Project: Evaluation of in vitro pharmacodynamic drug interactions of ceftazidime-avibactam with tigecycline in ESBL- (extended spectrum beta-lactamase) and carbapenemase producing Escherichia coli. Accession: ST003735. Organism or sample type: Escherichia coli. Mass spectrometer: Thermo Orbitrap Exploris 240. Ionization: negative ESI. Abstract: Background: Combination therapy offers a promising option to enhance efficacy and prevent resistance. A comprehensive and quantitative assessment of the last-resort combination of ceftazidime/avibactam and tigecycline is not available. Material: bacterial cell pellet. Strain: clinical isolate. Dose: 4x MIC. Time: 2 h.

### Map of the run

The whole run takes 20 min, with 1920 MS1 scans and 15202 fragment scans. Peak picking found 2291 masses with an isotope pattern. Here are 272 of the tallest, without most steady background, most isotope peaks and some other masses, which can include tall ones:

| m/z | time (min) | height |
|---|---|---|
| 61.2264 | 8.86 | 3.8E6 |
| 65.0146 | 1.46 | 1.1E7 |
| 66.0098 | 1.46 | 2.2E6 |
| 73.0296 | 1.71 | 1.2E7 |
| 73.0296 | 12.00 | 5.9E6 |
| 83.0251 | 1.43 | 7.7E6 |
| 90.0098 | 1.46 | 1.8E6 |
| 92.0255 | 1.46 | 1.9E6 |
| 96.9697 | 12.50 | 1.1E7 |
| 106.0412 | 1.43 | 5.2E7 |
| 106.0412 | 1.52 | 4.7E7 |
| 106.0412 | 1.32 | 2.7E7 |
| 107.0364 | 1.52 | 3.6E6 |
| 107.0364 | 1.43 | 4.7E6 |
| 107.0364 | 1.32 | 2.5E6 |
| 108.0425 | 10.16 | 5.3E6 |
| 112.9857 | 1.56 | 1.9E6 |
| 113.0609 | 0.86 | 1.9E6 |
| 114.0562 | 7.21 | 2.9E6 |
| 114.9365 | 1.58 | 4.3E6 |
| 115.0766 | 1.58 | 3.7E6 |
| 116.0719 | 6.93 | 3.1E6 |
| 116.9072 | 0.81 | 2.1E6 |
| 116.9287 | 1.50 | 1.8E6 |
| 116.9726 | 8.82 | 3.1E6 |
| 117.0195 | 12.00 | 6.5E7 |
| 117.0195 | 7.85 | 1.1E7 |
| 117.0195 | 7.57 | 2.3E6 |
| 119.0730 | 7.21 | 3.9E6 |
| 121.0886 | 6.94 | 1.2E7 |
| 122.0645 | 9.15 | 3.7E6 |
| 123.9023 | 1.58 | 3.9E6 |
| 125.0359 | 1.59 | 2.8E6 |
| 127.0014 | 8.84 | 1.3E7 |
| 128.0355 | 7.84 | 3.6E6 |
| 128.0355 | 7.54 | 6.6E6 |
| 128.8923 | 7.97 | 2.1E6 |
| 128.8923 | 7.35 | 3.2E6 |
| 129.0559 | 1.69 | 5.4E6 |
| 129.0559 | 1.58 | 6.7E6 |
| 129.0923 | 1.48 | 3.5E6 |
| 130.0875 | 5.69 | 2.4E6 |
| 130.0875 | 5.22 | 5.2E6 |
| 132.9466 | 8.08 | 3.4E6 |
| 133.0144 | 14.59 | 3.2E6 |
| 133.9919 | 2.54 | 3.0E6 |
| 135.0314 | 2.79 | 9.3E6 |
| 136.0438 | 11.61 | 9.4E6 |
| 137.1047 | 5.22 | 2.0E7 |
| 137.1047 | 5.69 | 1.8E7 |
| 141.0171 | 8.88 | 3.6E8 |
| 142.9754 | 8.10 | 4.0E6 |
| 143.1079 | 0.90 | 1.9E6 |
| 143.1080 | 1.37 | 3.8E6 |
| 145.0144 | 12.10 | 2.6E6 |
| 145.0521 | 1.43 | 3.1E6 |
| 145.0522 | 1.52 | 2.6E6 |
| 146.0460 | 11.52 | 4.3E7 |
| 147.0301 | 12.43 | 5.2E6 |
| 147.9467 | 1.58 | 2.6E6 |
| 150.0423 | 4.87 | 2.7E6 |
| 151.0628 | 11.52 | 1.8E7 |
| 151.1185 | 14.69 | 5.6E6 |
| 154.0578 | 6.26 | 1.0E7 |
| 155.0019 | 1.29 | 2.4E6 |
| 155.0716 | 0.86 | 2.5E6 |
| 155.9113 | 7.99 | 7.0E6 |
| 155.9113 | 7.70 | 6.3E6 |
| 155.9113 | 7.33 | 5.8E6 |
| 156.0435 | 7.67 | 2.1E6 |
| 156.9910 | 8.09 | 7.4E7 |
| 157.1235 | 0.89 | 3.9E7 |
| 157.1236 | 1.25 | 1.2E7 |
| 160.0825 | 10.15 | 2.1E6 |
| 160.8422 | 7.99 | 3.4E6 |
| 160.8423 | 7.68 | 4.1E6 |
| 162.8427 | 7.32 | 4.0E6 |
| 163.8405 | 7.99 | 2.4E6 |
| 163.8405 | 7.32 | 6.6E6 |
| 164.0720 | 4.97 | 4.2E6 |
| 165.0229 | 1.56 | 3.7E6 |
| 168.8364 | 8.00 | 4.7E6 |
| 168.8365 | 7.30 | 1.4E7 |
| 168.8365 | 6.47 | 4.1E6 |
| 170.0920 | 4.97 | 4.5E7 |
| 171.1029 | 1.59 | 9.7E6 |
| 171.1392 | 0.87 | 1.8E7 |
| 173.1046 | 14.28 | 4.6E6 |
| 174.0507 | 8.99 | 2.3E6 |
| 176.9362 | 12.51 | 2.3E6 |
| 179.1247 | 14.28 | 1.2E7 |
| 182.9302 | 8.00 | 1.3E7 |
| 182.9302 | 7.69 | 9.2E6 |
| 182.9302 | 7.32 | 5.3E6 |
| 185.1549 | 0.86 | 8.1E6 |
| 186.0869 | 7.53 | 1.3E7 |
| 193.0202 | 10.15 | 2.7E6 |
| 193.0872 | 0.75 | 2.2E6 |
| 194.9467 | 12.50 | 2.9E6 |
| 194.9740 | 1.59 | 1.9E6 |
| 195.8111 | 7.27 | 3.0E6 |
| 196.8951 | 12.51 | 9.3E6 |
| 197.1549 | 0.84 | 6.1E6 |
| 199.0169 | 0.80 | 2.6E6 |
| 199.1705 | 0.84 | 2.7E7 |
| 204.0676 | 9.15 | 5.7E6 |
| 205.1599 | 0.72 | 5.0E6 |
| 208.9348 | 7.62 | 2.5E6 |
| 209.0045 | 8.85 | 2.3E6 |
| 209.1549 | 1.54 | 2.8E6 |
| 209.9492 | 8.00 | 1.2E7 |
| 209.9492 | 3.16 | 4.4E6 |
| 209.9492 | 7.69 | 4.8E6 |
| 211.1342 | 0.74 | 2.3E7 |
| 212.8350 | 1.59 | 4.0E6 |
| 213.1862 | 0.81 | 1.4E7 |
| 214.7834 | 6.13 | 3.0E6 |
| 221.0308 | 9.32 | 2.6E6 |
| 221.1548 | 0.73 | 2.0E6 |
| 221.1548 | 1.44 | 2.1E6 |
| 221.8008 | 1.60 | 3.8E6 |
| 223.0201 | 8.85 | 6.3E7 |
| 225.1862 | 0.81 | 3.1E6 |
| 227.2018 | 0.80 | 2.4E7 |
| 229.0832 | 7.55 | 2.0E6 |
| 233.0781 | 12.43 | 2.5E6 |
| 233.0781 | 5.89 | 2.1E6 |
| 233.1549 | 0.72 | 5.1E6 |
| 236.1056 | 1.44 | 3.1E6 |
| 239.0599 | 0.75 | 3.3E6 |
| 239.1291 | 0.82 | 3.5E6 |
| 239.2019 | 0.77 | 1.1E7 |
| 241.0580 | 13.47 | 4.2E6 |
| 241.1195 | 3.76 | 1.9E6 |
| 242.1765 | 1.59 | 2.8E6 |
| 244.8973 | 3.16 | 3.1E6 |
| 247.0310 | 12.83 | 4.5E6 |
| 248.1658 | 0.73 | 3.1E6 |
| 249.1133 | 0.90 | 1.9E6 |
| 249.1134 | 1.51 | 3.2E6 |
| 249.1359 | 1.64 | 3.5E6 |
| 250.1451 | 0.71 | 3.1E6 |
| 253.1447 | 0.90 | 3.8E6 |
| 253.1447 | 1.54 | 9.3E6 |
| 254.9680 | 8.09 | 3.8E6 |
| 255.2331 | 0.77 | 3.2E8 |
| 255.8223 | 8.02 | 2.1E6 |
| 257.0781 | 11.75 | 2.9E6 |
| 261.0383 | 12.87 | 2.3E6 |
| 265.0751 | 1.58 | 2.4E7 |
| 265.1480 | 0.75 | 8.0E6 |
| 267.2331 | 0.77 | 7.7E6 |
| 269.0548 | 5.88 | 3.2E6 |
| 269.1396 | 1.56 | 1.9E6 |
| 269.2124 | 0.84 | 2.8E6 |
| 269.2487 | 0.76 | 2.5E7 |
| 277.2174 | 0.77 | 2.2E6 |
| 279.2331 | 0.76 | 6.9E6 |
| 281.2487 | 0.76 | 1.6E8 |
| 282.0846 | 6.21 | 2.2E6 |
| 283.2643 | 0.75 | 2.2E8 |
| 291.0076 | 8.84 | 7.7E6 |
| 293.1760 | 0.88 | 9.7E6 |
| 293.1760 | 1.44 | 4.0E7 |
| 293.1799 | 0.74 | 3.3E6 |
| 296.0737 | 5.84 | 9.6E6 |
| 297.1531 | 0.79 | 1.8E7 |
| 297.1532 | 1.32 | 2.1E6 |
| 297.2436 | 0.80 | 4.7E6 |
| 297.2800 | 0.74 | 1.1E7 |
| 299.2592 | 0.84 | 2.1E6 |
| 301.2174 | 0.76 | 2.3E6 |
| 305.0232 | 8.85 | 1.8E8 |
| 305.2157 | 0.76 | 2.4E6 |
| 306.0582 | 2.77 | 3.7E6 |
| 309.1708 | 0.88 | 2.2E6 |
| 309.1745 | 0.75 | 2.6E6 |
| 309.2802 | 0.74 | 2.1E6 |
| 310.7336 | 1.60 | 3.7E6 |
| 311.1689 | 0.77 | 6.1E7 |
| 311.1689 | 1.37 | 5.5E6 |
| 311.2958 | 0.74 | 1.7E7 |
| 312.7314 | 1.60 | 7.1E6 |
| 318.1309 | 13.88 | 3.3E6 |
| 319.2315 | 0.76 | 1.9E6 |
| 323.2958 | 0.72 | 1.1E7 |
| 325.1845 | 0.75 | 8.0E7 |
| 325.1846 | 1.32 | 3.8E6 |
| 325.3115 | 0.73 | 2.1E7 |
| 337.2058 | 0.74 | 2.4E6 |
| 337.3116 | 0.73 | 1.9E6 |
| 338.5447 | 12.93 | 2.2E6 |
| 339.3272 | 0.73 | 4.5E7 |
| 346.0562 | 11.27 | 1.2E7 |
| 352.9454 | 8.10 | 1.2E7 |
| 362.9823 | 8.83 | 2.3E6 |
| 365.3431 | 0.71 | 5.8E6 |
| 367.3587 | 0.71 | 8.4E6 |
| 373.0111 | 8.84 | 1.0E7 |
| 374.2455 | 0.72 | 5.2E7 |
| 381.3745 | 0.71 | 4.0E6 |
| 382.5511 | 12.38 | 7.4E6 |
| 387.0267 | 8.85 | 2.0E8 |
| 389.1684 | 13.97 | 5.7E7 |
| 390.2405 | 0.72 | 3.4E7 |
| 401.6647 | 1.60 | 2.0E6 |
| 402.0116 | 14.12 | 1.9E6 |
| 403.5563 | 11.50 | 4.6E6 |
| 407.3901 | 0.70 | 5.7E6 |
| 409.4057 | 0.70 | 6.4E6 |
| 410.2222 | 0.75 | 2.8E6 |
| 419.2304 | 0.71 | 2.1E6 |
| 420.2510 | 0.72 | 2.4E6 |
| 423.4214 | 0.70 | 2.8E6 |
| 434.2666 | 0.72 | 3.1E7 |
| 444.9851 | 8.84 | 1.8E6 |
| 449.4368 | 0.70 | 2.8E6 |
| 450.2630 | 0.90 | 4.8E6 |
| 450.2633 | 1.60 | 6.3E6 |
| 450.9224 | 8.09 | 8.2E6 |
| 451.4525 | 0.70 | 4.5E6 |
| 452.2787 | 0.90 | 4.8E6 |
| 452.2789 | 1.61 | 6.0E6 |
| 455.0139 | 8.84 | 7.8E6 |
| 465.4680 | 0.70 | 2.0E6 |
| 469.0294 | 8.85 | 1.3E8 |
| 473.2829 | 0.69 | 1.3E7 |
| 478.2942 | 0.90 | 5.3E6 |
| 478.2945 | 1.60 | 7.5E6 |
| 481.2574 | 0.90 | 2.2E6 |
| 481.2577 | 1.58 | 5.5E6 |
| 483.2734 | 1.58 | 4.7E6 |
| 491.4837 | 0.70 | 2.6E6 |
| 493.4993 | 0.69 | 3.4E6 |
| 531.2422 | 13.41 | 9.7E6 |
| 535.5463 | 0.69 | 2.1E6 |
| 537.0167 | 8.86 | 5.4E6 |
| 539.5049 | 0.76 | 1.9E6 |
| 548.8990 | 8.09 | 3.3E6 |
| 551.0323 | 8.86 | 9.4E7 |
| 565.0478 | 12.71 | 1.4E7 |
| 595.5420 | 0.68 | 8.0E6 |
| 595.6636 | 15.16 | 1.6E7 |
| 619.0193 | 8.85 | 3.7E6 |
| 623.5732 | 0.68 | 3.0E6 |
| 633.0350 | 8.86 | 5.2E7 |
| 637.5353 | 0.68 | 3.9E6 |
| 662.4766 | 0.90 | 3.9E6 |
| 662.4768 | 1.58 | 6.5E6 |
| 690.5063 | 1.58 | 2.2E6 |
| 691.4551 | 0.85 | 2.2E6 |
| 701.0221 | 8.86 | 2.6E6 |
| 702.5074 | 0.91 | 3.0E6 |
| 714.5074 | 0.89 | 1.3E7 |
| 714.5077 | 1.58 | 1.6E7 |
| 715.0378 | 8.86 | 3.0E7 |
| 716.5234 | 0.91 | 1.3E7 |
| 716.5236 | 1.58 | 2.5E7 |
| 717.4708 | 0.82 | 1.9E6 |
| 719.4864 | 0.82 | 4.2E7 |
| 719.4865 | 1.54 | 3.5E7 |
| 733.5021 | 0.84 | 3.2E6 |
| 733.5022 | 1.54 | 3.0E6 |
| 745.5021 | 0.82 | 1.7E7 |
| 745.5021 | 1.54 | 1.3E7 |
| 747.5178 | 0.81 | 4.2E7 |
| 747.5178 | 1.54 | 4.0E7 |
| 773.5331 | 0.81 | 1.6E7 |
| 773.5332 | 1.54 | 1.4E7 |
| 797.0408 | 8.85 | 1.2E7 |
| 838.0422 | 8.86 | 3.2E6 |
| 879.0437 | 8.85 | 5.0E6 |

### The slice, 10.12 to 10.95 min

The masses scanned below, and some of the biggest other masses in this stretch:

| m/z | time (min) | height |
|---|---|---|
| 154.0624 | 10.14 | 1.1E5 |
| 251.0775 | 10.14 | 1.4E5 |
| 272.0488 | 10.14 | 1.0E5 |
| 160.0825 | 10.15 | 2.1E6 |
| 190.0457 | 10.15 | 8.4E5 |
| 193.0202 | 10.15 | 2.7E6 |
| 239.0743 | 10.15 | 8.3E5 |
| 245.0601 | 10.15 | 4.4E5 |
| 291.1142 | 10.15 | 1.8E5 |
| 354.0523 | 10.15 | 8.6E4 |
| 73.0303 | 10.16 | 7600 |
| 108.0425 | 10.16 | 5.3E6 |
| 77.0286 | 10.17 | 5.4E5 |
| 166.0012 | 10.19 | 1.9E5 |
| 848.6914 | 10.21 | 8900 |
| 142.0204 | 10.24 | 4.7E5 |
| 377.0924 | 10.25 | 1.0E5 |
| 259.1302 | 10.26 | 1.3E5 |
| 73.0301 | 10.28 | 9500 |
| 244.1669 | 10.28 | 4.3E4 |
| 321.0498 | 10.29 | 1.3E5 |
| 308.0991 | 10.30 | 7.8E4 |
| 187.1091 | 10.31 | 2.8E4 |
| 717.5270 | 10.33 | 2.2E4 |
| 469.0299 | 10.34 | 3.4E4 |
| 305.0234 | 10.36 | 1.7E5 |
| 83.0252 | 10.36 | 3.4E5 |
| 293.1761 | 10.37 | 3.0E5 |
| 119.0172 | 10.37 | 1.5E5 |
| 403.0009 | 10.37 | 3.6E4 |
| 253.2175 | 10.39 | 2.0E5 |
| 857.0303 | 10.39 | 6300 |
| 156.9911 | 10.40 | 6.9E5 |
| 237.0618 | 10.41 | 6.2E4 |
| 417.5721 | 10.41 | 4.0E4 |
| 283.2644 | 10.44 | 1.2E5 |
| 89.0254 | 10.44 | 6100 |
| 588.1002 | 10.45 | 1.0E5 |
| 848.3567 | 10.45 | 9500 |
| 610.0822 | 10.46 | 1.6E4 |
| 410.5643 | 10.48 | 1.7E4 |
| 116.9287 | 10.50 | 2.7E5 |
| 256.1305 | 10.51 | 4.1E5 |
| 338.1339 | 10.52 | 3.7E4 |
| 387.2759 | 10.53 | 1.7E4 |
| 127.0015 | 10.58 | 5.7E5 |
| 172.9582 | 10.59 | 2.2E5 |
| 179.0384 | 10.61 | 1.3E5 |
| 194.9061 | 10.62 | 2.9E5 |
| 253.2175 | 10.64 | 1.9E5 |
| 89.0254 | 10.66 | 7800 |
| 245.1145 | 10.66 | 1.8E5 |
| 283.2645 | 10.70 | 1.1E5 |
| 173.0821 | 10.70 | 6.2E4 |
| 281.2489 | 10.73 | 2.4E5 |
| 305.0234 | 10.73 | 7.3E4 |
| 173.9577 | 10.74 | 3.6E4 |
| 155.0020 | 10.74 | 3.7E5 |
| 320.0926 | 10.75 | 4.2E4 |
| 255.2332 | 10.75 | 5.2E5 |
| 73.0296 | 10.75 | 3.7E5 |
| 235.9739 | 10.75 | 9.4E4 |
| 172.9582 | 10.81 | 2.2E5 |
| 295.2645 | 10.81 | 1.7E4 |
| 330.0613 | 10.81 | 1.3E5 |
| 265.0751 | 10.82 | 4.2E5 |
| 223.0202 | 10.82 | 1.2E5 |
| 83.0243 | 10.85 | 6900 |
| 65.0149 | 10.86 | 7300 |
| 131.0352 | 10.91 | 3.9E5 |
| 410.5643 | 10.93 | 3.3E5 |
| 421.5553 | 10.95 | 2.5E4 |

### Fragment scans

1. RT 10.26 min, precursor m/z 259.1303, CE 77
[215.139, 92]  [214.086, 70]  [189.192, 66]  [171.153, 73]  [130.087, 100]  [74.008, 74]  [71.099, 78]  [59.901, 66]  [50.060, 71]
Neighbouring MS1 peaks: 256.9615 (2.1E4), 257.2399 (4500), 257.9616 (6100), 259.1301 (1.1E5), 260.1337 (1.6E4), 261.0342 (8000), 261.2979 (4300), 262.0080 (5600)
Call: Ion formula probably C11H19N2O5-. Much of the strong signal is not assigned to this ion.

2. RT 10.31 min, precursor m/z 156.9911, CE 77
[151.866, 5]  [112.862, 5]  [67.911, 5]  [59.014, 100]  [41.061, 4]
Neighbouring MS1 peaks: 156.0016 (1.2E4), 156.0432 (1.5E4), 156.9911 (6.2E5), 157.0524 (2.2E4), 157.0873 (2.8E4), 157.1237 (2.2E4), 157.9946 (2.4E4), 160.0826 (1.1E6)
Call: Mass differences fit H3PO4 to 59.014.

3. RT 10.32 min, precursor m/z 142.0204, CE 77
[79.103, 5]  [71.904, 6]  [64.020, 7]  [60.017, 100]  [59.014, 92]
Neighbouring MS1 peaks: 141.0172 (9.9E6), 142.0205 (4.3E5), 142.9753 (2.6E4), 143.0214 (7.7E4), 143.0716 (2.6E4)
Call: Not annotated.

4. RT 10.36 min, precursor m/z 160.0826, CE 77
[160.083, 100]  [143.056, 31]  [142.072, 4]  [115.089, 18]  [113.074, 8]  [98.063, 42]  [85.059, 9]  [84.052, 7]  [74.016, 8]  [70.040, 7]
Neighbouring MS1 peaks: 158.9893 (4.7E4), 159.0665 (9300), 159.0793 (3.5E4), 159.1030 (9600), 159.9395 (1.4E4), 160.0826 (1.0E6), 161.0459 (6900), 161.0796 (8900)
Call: Mass differences fit NH3 to 143.056, H2O to 142.072.

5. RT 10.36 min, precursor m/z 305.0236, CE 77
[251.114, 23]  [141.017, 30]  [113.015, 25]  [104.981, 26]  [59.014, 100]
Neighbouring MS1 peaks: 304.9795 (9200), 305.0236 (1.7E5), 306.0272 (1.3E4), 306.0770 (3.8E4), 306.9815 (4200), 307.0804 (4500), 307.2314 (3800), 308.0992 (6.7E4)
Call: Likely salt cluster ion: C8H12O8Na3-. This scan alone may not settle the call. Confidence 0.95.

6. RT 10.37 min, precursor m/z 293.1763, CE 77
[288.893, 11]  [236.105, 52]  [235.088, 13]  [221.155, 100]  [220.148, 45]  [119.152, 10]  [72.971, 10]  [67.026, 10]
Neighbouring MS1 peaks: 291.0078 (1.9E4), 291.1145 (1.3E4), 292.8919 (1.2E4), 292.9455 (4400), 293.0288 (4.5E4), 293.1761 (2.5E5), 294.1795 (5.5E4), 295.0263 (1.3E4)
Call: Formula candidates: C17H25O4- 0.87.

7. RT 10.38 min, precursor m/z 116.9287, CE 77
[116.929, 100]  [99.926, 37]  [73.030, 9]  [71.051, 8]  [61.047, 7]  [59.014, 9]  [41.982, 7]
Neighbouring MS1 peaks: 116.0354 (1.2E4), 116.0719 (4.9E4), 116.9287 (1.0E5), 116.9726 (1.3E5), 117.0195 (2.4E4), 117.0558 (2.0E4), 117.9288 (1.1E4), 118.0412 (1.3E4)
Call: Unassigned. The spectrum may be mixed.

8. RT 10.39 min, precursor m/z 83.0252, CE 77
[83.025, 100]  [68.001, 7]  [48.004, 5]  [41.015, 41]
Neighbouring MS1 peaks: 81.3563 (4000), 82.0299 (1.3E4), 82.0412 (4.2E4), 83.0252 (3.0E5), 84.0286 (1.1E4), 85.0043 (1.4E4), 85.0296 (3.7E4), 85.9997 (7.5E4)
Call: Likely formula C3H4N2O ([M-H]-, ion C3H3N2O-). Confidence 0.78.
Ranked candidates for C3H4N2O [M-H]-: 0.28 1,3-Dihydroimidazol-2-one, O=c1[nH]cc[nH]1; 0.04 Cyanoacetamide, N#CCC(N)=O; 0.68 other
Assigned peaks: 68.001 C2N2O-•; 83.025 precursor

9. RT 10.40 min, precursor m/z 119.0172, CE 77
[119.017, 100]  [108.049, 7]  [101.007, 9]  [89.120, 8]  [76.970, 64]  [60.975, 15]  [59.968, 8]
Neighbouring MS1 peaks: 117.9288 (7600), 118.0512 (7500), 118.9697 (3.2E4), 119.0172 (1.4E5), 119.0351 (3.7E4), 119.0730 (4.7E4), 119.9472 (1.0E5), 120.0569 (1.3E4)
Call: Ion formula probably C4H7O2S-. Confidence 0.51.
Assigned peaks: 60.975 CHOS- (C3H6O lost); 76.970 CHO2S- (C3H6 lost); 101.007 C4H5OS- (H2O lost); 119.017 precursor

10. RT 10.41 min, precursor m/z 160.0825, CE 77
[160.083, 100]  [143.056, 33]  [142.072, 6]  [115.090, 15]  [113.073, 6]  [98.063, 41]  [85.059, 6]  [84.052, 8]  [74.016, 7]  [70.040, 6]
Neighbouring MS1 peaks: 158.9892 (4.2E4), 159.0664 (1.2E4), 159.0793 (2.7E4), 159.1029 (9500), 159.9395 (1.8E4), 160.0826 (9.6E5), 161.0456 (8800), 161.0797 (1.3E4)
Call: Mass differences fit NH3 to 143.056, H2O to 142.072.

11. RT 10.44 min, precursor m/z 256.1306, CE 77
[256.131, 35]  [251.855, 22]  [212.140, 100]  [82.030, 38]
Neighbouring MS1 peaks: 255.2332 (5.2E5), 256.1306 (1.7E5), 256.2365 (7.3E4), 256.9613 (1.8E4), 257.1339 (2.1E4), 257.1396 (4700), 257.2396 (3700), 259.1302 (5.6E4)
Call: Ion formula probably C11H18N3O4-. Confidence 0.83.
Ranked candidates for C11H19N3O4 [M-H]-: 0.40 PyroGlu-Lys, NCCCCC(NC(=O)C1CCC(=O)N1)C(=O)O; 0.04 CC(C)CC(N)C(=O)C1(N)CC(=O)CN1C(=O)O; 0.56 other
Assigned peaks: 82.030 C4H4NO- (C7H14N2O3 lost); 212.140 C10H18N3O2- (CO2 lost); 256.131 precursor

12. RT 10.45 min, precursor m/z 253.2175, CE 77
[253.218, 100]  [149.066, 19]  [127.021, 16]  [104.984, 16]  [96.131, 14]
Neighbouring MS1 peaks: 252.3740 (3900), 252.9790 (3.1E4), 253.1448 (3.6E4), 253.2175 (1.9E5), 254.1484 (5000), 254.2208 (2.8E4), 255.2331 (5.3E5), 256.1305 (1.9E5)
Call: The ion is C16H29O2-.

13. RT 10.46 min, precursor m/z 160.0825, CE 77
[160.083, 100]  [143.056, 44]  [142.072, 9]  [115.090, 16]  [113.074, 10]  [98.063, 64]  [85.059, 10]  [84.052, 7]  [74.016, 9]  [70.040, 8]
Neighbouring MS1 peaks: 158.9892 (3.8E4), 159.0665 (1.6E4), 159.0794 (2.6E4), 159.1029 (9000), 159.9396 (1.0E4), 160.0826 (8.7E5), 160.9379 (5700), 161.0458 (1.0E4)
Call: Mass differences fit NH3 to 143.056, H2O to 142.072.

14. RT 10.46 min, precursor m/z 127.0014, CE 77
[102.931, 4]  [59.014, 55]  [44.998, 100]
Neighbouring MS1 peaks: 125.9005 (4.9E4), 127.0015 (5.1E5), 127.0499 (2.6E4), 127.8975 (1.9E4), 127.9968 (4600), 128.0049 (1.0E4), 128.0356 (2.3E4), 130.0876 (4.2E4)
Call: Likely salt cluster ion: C3H4O4Na-. This scan alone may not settle the call. Confidence 0.95.

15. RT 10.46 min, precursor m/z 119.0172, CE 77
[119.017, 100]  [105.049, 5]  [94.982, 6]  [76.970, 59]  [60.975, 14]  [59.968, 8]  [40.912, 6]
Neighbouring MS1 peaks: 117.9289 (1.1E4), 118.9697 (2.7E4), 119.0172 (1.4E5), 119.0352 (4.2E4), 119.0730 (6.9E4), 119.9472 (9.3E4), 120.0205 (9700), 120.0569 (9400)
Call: Ion formula probably C4H7O2S-. Confidence 0.51. Likely class: Sulfonyls. The spectrum may be mixed.
Assigned peaks: 60.975 CHOS- (C3H6O lost); 76.970 CHO2S- (C3H6 lost); 119.017 precursor

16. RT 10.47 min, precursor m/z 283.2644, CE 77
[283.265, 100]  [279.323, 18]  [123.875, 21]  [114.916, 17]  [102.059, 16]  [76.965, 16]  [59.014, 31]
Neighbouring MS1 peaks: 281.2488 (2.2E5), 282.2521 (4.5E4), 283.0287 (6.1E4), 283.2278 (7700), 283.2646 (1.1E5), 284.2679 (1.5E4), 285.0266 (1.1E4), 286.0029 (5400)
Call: Likely formula C18H36O2 ([M-H]-, ion C18H35O2-).

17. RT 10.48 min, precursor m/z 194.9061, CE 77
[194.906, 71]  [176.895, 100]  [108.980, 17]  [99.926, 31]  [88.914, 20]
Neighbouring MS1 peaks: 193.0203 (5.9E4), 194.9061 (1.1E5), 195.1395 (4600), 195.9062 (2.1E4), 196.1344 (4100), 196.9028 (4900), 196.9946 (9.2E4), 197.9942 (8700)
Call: Reads as inorganic or metal-containing ion. Confidence 0.65.

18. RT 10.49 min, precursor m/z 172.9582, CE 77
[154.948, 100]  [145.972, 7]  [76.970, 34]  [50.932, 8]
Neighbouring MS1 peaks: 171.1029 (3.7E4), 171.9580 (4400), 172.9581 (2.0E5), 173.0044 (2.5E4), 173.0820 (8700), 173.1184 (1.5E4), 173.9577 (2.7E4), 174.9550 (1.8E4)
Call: Reads as inorganic or metal-containing ion. Confidence 0.65.

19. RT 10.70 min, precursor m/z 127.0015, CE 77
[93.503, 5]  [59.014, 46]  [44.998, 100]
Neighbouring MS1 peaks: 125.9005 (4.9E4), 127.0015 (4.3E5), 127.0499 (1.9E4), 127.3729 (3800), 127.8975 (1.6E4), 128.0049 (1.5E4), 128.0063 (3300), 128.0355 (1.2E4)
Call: Likely salt cluster ion: C3H4O4Na-. Confidence 0.97.

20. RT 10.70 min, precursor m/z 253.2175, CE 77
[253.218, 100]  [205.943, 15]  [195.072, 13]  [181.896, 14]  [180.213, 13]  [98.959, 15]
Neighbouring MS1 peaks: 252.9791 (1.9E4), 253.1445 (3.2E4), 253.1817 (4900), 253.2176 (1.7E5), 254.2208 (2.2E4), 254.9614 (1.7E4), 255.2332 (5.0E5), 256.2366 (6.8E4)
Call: The ion is C16H29O2-.

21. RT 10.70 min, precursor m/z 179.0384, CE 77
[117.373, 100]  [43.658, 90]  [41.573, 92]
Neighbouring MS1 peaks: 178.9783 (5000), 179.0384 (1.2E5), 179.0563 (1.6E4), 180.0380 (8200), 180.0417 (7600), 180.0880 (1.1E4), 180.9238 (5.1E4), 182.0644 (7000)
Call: Ion formula probably C6H11O4S-. This scan alone may not settle the call. Much of the strong signal is not assigned to this ion.

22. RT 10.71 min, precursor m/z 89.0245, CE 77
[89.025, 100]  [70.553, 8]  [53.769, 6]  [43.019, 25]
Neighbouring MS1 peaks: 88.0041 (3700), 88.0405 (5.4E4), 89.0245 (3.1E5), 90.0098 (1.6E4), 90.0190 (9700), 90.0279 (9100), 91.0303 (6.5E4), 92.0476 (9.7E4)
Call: The ion is C3H5O3-. This scan alone may not settle the call. Confidence 0.98.
Assigned peaks: 43.019 C2H3O- (CH2O2 lost); 89.025 precursor

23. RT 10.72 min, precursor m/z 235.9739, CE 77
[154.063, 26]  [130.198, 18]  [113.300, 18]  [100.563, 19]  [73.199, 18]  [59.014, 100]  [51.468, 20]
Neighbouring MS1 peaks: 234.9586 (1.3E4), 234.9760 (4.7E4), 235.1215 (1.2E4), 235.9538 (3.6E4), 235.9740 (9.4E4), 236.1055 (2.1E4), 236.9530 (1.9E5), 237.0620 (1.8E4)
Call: Reads as inorganic or metal-containing ion. This scan alone may not settle the call. Confidence 0.78.

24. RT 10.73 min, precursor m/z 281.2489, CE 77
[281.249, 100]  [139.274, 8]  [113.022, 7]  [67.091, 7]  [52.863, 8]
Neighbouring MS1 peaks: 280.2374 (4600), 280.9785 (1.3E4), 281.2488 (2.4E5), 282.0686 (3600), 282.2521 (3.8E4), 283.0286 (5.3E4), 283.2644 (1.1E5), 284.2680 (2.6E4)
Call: The ion is C18H33O2-. This scan alone may not settle the call.

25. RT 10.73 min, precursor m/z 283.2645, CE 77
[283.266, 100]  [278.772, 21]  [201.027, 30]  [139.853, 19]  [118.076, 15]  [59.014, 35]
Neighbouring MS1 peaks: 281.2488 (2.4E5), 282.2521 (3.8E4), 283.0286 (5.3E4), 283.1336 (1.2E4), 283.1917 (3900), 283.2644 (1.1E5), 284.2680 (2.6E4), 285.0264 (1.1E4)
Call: Likely formula C18H36O2 ([M-H]-, ion C18H35O2-).

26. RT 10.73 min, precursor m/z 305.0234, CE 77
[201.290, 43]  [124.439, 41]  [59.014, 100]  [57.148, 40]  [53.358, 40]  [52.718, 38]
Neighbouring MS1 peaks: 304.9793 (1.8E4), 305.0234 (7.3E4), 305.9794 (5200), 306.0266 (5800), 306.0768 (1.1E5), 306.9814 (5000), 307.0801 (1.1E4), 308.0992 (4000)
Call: Likely salt cluster ion: C8H12O8Na3-. This scan alone may not settle the call. Confidence 0.95.

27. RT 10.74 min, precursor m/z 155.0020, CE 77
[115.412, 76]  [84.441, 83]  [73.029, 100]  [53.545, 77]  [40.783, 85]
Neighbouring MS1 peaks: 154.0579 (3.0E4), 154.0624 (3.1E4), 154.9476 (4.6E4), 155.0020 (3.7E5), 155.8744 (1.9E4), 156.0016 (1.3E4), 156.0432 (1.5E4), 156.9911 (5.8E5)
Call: Ion formula probably C3H7O5S-. This scan alone may not settle the call. Much of the strong signal is not assigned to this ion.

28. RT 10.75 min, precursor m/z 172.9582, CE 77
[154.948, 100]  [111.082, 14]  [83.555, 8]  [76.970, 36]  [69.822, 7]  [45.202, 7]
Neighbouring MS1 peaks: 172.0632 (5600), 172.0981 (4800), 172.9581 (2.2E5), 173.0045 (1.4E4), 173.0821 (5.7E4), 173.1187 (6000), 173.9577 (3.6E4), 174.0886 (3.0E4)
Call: Reads as inorganic or metal-containing ion. Confidence 0.80.

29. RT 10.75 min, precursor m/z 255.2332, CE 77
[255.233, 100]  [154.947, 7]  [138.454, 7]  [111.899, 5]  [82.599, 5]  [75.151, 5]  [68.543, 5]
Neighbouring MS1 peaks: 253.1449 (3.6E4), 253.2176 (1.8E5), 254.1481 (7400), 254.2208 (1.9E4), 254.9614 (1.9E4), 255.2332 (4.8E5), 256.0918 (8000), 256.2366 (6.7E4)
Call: The ion is C16H31O2-. This scan alone may not settle the call.

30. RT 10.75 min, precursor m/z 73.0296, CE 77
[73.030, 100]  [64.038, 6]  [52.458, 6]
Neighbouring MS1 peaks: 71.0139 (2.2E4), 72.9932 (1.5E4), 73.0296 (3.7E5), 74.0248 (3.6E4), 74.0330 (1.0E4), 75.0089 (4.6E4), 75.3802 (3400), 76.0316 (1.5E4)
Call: The ion is C3H5O2-. This scan alone may not settle the call.

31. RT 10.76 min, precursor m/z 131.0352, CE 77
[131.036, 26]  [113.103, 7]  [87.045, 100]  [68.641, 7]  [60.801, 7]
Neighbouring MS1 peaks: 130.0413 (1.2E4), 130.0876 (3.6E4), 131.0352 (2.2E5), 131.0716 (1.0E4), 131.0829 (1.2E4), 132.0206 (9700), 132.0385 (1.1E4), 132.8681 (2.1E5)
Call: The ion is C5H7O4-. This scan alone may not settle the call. Confidence 0.98.
Assigned peaks: 87.045 C4H7O2- (CO2 lost); 131.036 precursor

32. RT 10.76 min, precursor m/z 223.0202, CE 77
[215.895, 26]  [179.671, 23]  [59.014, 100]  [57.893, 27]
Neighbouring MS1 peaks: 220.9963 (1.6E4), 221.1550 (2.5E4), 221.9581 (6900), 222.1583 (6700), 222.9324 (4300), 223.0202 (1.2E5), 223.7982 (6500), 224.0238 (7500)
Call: Likely salt cluster ion: C6H9O6Na2-. This scan alone may not settle the call. Confidence 0.95.

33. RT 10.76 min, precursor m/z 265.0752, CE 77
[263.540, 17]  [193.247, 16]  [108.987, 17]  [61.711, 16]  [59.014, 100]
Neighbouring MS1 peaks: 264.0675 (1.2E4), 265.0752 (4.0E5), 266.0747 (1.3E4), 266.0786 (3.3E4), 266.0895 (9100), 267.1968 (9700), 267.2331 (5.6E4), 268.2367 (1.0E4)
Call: Likely formula C10H18O6S ([M-H]-, ion C10H17O6S-). This scan alone may not settle the call. Confidence 0.70.
Assigned peaks: 59.014 C2H3O2-

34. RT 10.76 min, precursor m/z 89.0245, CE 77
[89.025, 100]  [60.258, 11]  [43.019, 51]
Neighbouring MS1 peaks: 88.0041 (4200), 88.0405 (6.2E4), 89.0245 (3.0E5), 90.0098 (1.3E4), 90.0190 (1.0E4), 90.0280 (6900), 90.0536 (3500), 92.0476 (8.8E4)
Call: The ion is C3H5O3-. This scan alone may not settle the call. Confidence 0.98.
Assigned peaks: 43.019 C2H3O- (CH2O2 lost); 89.025 precursor

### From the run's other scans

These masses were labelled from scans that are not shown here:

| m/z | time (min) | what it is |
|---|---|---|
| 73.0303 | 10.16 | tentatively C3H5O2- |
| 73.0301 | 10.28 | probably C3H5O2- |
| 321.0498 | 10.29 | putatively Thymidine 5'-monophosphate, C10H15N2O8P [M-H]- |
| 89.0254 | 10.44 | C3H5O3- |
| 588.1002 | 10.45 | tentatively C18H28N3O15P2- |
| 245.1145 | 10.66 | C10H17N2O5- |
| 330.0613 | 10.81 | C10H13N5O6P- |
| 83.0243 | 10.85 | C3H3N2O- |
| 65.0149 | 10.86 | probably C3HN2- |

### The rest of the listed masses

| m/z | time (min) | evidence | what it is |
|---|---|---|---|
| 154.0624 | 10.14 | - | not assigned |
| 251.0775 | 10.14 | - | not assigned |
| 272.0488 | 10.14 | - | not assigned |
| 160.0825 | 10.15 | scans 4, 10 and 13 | not assigned |
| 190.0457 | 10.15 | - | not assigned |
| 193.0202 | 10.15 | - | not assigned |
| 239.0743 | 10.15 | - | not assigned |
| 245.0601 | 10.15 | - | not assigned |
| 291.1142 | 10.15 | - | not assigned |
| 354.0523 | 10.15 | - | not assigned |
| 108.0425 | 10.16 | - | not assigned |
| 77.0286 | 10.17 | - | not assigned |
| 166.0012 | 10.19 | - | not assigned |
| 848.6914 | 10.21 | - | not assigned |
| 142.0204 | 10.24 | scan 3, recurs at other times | not assigned (perhaps background, or a peak's tail) |
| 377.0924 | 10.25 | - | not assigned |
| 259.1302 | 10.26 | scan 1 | tentatively C11H19N2O5- (the spectrum may be mixed) |
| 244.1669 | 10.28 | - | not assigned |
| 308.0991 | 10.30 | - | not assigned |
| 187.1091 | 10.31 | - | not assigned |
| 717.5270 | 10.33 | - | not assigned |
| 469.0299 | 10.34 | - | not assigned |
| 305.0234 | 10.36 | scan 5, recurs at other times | probably a salt cluster ion (perhaps background, or a peak's tail) |
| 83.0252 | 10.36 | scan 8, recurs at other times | probably C3H4N2O [M-H]- (perhaps background, or a peak's tail) |
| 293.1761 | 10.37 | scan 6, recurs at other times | not assigned (perhaps background, or a peak's tail) |
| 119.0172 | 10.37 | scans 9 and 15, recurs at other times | tentatively C4H7O2S- (perhaps background, or a peak's tail) |
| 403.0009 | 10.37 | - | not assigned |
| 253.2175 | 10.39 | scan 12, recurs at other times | probably C16H29O2- (perhaps background, or a peak's tail) |
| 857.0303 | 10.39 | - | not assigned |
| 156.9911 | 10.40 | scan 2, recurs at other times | not assigned (perhaps background, or a peak's tail) |
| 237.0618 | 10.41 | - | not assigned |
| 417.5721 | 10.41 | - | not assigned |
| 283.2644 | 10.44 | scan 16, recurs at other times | probably C18H36O2 [M-H]- (perhaps background, or a peak's tail) |
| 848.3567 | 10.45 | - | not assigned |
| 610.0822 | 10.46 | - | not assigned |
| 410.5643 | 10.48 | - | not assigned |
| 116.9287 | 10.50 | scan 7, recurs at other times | not assigned (perhaps background, or a peak's tail) |
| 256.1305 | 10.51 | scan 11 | tentatively C11H18N3O4- |
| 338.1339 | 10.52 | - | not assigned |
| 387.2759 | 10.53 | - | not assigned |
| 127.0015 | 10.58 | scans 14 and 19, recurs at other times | probably a salt cluster ion (perhaps background, or a peak's tail) |
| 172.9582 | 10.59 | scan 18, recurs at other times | probably an inorganic or metal-containing ion (perhaps background, or a peak's tail) |
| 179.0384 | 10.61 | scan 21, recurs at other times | tentatively C6H11O4S- (the spectrum may be mixed) (perhaps background, or a peak's tail) |
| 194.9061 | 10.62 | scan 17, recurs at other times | probably an inorganic or metal-containing ion (perhaps background, or a peak's tail) |
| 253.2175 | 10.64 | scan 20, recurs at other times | probably C16H29O2- (perhaps background, or a peak's tail) |
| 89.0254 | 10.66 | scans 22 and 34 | probably C3H5O3- |
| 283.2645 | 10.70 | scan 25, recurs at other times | probably C18H36O2 [M-H]- (perhaps background, or a peak's tail) |
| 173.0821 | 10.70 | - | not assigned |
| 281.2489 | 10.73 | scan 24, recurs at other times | probably C18H33O2- (perhaps background, or a peak's tail) |
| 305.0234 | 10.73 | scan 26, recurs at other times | probably a salt cluster ion (perhaps background, or a peak's tail) |
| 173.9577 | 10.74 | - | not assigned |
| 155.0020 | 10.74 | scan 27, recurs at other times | tentatively C3H7O5S- (the spectrum may be mixed) (perhaps background, or a peak's tail) |
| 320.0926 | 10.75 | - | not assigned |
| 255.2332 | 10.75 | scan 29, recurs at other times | probably C16H31O2- (perhaps background, or a peak's tail) |
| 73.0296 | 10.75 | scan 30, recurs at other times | probably C3H5O2- (perhaps background, or a peak's tail) |
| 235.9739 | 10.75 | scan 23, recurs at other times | probably an inorganic or metal-containing ion (perhaps background, or a peak's tail) |
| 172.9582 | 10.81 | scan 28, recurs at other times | probably an inorganic or metal-containing ion (perhaps background, or a peak's tail) |
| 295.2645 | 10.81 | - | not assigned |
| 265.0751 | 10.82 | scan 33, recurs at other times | probably C10H18O6S [M-H]- (perhaps background, or a peak's tail) |
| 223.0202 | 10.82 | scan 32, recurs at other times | probably a salt cluster ion (perhaps background, or a peak's tail) |
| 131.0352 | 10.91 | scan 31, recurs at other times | probably C5H7O4- (perhaps background, or a peak's tail) |
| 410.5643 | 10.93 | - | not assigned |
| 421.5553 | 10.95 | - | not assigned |